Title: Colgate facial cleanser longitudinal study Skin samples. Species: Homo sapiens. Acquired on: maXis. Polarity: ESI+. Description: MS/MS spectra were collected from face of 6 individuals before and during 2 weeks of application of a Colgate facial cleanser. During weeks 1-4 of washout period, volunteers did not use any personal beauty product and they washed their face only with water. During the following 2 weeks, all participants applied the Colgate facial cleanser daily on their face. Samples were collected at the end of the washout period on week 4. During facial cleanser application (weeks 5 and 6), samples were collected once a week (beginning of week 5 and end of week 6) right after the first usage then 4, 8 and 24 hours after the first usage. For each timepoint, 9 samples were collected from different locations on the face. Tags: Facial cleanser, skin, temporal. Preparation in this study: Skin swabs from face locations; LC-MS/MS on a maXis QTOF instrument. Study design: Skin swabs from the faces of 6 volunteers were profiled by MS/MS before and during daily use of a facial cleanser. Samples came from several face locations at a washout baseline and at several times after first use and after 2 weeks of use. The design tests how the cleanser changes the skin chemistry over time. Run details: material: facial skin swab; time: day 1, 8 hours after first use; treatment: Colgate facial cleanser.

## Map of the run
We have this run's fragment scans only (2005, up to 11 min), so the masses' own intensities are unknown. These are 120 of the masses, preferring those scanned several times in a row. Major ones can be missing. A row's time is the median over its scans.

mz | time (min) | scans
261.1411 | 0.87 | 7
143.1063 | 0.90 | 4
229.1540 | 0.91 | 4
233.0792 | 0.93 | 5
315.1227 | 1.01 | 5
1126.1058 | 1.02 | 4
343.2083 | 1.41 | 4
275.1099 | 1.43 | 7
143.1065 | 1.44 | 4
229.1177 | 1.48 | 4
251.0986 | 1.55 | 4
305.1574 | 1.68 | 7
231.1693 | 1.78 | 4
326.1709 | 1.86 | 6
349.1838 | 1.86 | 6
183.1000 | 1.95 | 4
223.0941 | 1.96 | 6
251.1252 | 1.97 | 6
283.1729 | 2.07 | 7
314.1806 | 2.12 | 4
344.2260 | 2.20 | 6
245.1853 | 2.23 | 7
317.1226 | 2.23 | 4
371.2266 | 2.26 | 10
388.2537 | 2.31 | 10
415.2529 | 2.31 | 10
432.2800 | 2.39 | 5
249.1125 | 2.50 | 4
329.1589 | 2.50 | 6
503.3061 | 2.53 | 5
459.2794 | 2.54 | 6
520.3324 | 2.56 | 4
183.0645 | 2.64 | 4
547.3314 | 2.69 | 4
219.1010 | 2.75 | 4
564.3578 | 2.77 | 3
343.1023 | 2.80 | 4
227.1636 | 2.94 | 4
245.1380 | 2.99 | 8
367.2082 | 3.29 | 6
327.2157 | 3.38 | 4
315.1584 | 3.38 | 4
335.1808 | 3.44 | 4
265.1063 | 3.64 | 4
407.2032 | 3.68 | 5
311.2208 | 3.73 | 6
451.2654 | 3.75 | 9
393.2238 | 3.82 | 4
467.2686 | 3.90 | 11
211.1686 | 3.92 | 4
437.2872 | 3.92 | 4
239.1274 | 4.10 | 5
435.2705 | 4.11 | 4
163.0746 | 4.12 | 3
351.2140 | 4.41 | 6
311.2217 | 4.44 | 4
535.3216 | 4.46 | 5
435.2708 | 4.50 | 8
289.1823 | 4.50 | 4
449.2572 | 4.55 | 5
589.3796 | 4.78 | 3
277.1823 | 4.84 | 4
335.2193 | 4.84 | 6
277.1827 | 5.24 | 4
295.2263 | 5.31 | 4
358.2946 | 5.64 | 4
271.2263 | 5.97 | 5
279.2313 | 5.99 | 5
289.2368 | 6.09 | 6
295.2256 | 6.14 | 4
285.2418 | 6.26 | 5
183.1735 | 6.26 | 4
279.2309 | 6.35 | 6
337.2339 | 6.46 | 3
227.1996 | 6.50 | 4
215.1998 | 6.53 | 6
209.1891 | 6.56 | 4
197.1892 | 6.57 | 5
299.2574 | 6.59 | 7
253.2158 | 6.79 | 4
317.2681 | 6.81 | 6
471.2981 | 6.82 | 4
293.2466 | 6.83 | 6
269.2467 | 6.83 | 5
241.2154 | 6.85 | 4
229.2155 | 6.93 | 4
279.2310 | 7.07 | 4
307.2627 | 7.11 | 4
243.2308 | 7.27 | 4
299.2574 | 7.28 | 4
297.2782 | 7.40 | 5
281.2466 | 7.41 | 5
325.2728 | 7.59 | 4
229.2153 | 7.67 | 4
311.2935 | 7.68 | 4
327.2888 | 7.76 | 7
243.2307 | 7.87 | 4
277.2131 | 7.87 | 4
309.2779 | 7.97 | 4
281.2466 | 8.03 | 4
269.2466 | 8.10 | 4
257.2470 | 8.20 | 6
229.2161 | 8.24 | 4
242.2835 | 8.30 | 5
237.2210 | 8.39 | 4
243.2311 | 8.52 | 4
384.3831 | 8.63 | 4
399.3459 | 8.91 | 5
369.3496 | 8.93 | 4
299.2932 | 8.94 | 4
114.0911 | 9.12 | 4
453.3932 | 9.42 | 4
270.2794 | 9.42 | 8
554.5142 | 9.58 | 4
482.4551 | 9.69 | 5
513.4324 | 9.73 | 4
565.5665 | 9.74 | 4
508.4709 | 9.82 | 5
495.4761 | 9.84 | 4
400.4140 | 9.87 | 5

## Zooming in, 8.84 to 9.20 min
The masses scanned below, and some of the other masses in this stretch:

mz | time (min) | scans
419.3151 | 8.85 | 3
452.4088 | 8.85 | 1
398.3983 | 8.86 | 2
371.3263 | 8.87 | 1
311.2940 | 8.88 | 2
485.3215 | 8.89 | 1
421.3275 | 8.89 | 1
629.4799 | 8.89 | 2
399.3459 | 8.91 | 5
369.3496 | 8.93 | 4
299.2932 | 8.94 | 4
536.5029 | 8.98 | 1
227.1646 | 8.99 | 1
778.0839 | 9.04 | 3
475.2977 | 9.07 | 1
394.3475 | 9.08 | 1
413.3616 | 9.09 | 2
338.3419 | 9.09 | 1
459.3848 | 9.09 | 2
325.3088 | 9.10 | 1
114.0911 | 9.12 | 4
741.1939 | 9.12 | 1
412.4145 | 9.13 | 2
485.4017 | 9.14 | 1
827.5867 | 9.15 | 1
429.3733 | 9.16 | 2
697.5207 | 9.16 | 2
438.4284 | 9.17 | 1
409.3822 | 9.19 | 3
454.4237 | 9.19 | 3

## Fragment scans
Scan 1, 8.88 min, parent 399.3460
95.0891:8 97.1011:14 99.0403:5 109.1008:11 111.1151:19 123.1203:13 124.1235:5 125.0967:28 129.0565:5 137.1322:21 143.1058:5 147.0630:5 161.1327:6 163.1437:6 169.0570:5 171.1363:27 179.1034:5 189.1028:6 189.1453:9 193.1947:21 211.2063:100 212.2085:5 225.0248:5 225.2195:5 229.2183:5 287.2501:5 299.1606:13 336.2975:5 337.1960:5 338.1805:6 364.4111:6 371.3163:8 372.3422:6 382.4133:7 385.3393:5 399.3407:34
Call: Composition C24H47O4+; not identified further.
Possible structures for C24H46O4 [M+H]+ (probability):
- 24% Dilauroyl peroxide, CCCCCCCCCCCC(=O)OOC(=O)CCCCCCCCCCC
- 3% CCCCCCCCCCCCCCCC(=O)OC(C)CCCCCC(=O)O (in silico)
- 73% other
Peak formulas, by exact mass:
- 97.1011: C7H13+
- 109.1008: C8H13+
- 111.1151: C8H15+
- 125.0967: C8H13O+
- 137.1322: C10H17+
- 143.1058: C8H15O2+
- 161.1327: C12H17+
- 171.1363: C10H19O2+
- 193.1947: C14H25+
- 211.2063: C14H27O+
- 225.2195: C15H29O+
- 371.3163: C22H43O4+ (loss of C2H4)

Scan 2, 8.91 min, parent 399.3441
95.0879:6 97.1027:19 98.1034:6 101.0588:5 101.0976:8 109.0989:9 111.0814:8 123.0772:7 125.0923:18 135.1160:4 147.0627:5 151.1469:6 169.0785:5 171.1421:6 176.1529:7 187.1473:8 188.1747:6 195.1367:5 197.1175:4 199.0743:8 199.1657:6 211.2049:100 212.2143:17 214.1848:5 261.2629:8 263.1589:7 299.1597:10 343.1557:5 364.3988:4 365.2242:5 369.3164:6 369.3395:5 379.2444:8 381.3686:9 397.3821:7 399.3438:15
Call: Ion formula probably C24H47O4+. A better scan would help confirm this.
Possible structures for C24H46O4 [M+H]+ (probability):
- 17% Dilauroyl peroxide, CCCCCCCCCCCC(=O)OOC(=O)CCCCCCCCCCC
- 83% other
Peak formulas, by exact mass:
- 101.0588: C5H9O2+
- 111.0814: C7H11O+
- 135.1160: C10H15+
- 151.1469: C11H19+
- 187.1473: C14H19+
- 195.1367: C12H19O2+
- 197.1175: C11H17O3+
- 211.2049: C14H27O+
- 399.3438: C24H47O4+ (precursor)

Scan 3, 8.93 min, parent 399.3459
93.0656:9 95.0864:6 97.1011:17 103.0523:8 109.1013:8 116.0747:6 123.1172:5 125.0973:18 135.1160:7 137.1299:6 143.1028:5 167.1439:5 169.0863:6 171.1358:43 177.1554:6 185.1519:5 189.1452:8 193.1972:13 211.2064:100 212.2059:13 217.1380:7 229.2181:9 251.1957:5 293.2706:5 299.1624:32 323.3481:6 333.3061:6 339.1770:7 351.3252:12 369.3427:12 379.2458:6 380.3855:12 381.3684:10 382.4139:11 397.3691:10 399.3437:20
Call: Likely formula C24H46O4 ([M+H]+, ion C24H47O4+).

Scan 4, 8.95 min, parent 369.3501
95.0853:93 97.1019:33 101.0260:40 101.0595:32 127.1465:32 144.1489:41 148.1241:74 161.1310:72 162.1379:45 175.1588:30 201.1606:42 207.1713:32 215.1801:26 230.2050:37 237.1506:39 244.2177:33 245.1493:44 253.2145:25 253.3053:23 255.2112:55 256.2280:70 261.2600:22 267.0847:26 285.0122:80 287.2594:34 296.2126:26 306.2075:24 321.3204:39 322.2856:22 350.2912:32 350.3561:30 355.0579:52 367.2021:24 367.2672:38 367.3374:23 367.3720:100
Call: Fragments with one fitting formula: 144.1489 C7H18N3+, 127.1465 C9H19+, 97.1019 C7H13+, 95.0853 C7H11+.

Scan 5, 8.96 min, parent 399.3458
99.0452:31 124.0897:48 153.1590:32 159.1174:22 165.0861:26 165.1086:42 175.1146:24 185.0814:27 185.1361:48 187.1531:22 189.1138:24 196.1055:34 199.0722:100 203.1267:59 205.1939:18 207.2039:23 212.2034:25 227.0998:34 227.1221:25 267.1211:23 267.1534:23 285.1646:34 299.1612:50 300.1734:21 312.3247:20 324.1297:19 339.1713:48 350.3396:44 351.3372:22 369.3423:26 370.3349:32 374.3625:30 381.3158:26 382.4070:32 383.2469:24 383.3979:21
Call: Ion formula probably C24H47O4+. A better scan would help confirm this. Some main peaks are unassigned, so the spectrum may be mixed.

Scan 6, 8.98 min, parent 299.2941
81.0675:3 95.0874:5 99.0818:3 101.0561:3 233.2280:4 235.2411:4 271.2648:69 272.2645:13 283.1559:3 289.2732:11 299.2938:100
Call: Composition C19H39O2+; not identified further. A better scan would help confirm this.

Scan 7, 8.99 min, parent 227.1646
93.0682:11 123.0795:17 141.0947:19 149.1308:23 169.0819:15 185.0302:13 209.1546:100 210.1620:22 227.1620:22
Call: Composition C13H23O3+; not identified further.
Peak formulas, by exact mass:
- 123.0795: C8H11O+
- 149.1308: C11H17+ (loss of C2H6O3)
- 209.1546: C13H21O2+ (loss of H2O)
- 227.1620: C13H23O3+ (precursor)

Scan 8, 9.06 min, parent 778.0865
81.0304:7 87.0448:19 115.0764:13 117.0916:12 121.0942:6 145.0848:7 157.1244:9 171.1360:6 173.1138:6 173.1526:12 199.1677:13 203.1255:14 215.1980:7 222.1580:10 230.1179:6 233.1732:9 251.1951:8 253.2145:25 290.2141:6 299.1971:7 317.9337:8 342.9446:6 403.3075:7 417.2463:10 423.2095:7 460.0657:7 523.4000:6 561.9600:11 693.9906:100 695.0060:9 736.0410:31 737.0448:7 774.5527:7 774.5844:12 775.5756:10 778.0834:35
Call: Mass differences fit C3H6 to 736.0410. Fragments with one fitting formula: 117.0916 C6H13O2+, 87.0448 C4H7O2+.

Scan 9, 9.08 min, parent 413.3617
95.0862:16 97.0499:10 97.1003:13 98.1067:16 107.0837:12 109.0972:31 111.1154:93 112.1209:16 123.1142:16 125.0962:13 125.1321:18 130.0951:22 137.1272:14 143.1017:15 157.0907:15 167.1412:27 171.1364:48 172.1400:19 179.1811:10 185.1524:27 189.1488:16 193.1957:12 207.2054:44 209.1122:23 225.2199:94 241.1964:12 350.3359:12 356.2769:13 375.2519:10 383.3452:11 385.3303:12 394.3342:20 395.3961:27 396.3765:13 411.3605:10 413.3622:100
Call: Ion formula probably C25H49O4+.

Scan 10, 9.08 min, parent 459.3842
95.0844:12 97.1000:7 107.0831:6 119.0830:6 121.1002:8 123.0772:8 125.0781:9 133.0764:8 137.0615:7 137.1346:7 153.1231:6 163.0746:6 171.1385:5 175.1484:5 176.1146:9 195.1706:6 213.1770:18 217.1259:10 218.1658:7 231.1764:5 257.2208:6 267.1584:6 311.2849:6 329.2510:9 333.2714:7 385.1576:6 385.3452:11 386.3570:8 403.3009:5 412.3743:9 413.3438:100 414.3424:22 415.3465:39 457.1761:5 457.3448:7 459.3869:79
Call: Mass differences fit C2H6O to 413.3438. Fragments with one fitting formula: 171.1385 C10H19O2+, 97.1000 C7H13+.

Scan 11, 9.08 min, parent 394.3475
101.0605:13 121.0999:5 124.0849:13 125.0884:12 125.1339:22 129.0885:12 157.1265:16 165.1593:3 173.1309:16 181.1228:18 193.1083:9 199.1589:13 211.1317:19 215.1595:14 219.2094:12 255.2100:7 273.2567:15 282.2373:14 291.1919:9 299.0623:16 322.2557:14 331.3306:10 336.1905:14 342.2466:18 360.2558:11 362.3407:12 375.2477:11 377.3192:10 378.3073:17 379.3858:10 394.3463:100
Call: Mass differences fit NH3 to 377.3192. Fragments with one fitting formula: 101.0605 C5H9O2+.

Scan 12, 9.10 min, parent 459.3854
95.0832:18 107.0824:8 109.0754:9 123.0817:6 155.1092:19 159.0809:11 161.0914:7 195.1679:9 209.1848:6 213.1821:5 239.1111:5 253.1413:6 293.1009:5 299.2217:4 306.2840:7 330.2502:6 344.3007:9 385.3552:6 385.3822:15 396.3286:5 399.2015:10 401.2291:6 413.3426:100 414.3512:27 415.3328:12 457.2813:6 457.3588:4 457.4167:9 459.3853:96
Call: Candidate ion formulas, none certain: C30H51O3+, score 0.14. Mass differences fit C2H6O to 413.3426, C2H2O3 to 385.3822. Fragments with one fitting formula: 109.0754 C6H9N2+.

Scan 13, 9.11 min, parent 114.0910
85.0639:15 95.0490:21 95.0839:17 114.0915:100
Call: Ion formula probably C6H12NO+.

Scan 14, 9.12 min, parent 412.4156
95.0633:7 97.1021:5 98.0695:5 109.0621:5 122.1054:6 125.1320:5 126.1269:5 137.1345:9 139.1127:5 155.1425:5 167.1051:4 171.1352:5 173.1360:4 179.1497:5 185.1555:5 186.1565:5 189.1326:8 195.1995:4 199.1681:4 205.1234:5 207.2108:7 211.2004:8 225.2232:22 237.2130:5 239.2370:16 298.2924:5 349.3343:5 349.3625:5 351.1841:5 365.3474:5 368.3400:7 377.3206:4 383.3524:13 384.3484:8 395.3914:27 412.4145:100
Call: Ion formula probably C26H54NO2+. A better scan would help confirm this.

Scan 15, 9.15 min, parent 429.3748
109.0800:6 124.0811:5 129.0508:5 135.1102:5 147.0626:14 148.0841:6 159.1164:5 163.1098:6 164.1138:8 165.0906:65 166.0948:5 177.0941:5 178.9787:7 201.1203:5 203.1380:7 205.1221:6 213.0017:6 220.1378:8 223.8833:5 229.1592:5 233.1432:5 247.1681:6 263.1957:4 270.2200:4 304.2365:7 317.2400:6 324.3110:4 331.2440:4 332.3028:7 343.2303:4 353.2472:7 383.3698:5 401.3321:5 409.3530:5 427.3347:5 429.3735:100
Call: Ion formula probably C29H49O2+. A better scan would help confirm this.
Peak formulas, by exact mass:
- 159.1164: C12H15+
- 165.0906: C10H13O2+
- 205.1221: C13H17O2+
- 229.1592: C16H21O+
- 247.1681: C16H23O2+
- 429.3735: C29H49O2+ (precursor)

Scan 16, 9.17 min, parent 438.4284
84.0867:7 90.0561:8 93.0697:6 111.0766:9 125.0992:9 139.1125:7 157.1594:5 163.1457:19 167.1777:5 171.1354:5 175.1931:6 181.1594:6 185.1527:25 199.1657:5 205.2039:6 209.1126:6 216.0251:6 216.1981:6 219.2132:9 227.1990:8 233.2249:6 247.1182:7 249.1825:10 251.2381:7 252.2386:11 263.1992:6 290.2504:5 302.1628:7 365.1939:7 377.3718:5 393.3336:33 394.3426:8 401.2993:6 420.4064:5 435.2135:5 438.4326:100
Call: Fragments with one fitting formula: 167.1777 C12H23+, 157.1594 C10H21O+, 139.1125 C9H15O+, 93.0697 C7H9+.

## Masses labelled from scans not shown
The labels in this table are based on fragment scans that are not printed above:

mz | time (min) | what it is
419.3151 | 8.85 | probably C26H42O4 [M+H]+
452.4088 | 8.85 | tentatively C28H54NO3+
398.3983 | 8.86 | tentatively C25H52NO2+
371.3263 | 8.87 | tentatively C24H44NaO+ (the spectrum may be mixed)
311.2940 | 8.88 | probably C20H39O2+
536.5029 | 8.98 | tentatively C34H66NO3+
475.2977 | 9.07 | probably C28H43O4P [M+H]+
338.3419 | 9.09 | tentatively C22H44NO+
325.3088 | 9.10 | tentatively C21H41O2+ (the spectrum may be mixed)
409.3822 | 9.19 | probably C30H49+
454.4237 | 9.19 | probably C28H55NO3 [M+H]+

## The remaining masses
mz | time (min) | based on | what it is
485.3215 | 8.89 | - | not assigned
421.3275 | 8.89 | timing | probably [M+Na]+ of the molecule that gives 399.3459 (C24H46O4)
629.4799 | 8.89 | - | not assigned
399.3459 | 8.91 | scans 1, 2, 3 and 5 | probably C24H46O4 [M+H]+
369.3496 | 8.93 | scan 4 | not assigned
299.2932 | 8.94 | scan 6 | probably C19H39O2+
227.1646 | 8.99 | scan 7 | C13H23O3+
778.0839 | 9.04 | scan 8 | not assigned
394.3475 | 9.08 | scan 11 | not assigned
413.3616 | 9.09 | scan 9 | tentatively C25H49O4+
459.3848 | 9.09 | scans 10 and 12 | not assigned
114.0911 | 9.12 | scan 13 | tentatively C6H12NO+
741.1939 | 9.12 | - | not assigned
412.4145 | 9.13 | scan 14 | tentatively C26H54NO2+
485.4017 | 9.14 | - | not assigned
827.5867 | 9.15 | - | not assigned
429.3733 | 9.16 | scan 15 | tentatively C29H49O2+
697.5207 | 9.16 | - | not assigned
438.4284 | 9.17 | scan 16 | not assigned

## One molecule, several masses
- At 8.91 min, 2 masses probably come from one molecule, C24H46O4: 399.3459 [M+H]+ and 421.3275 [M+Na]+.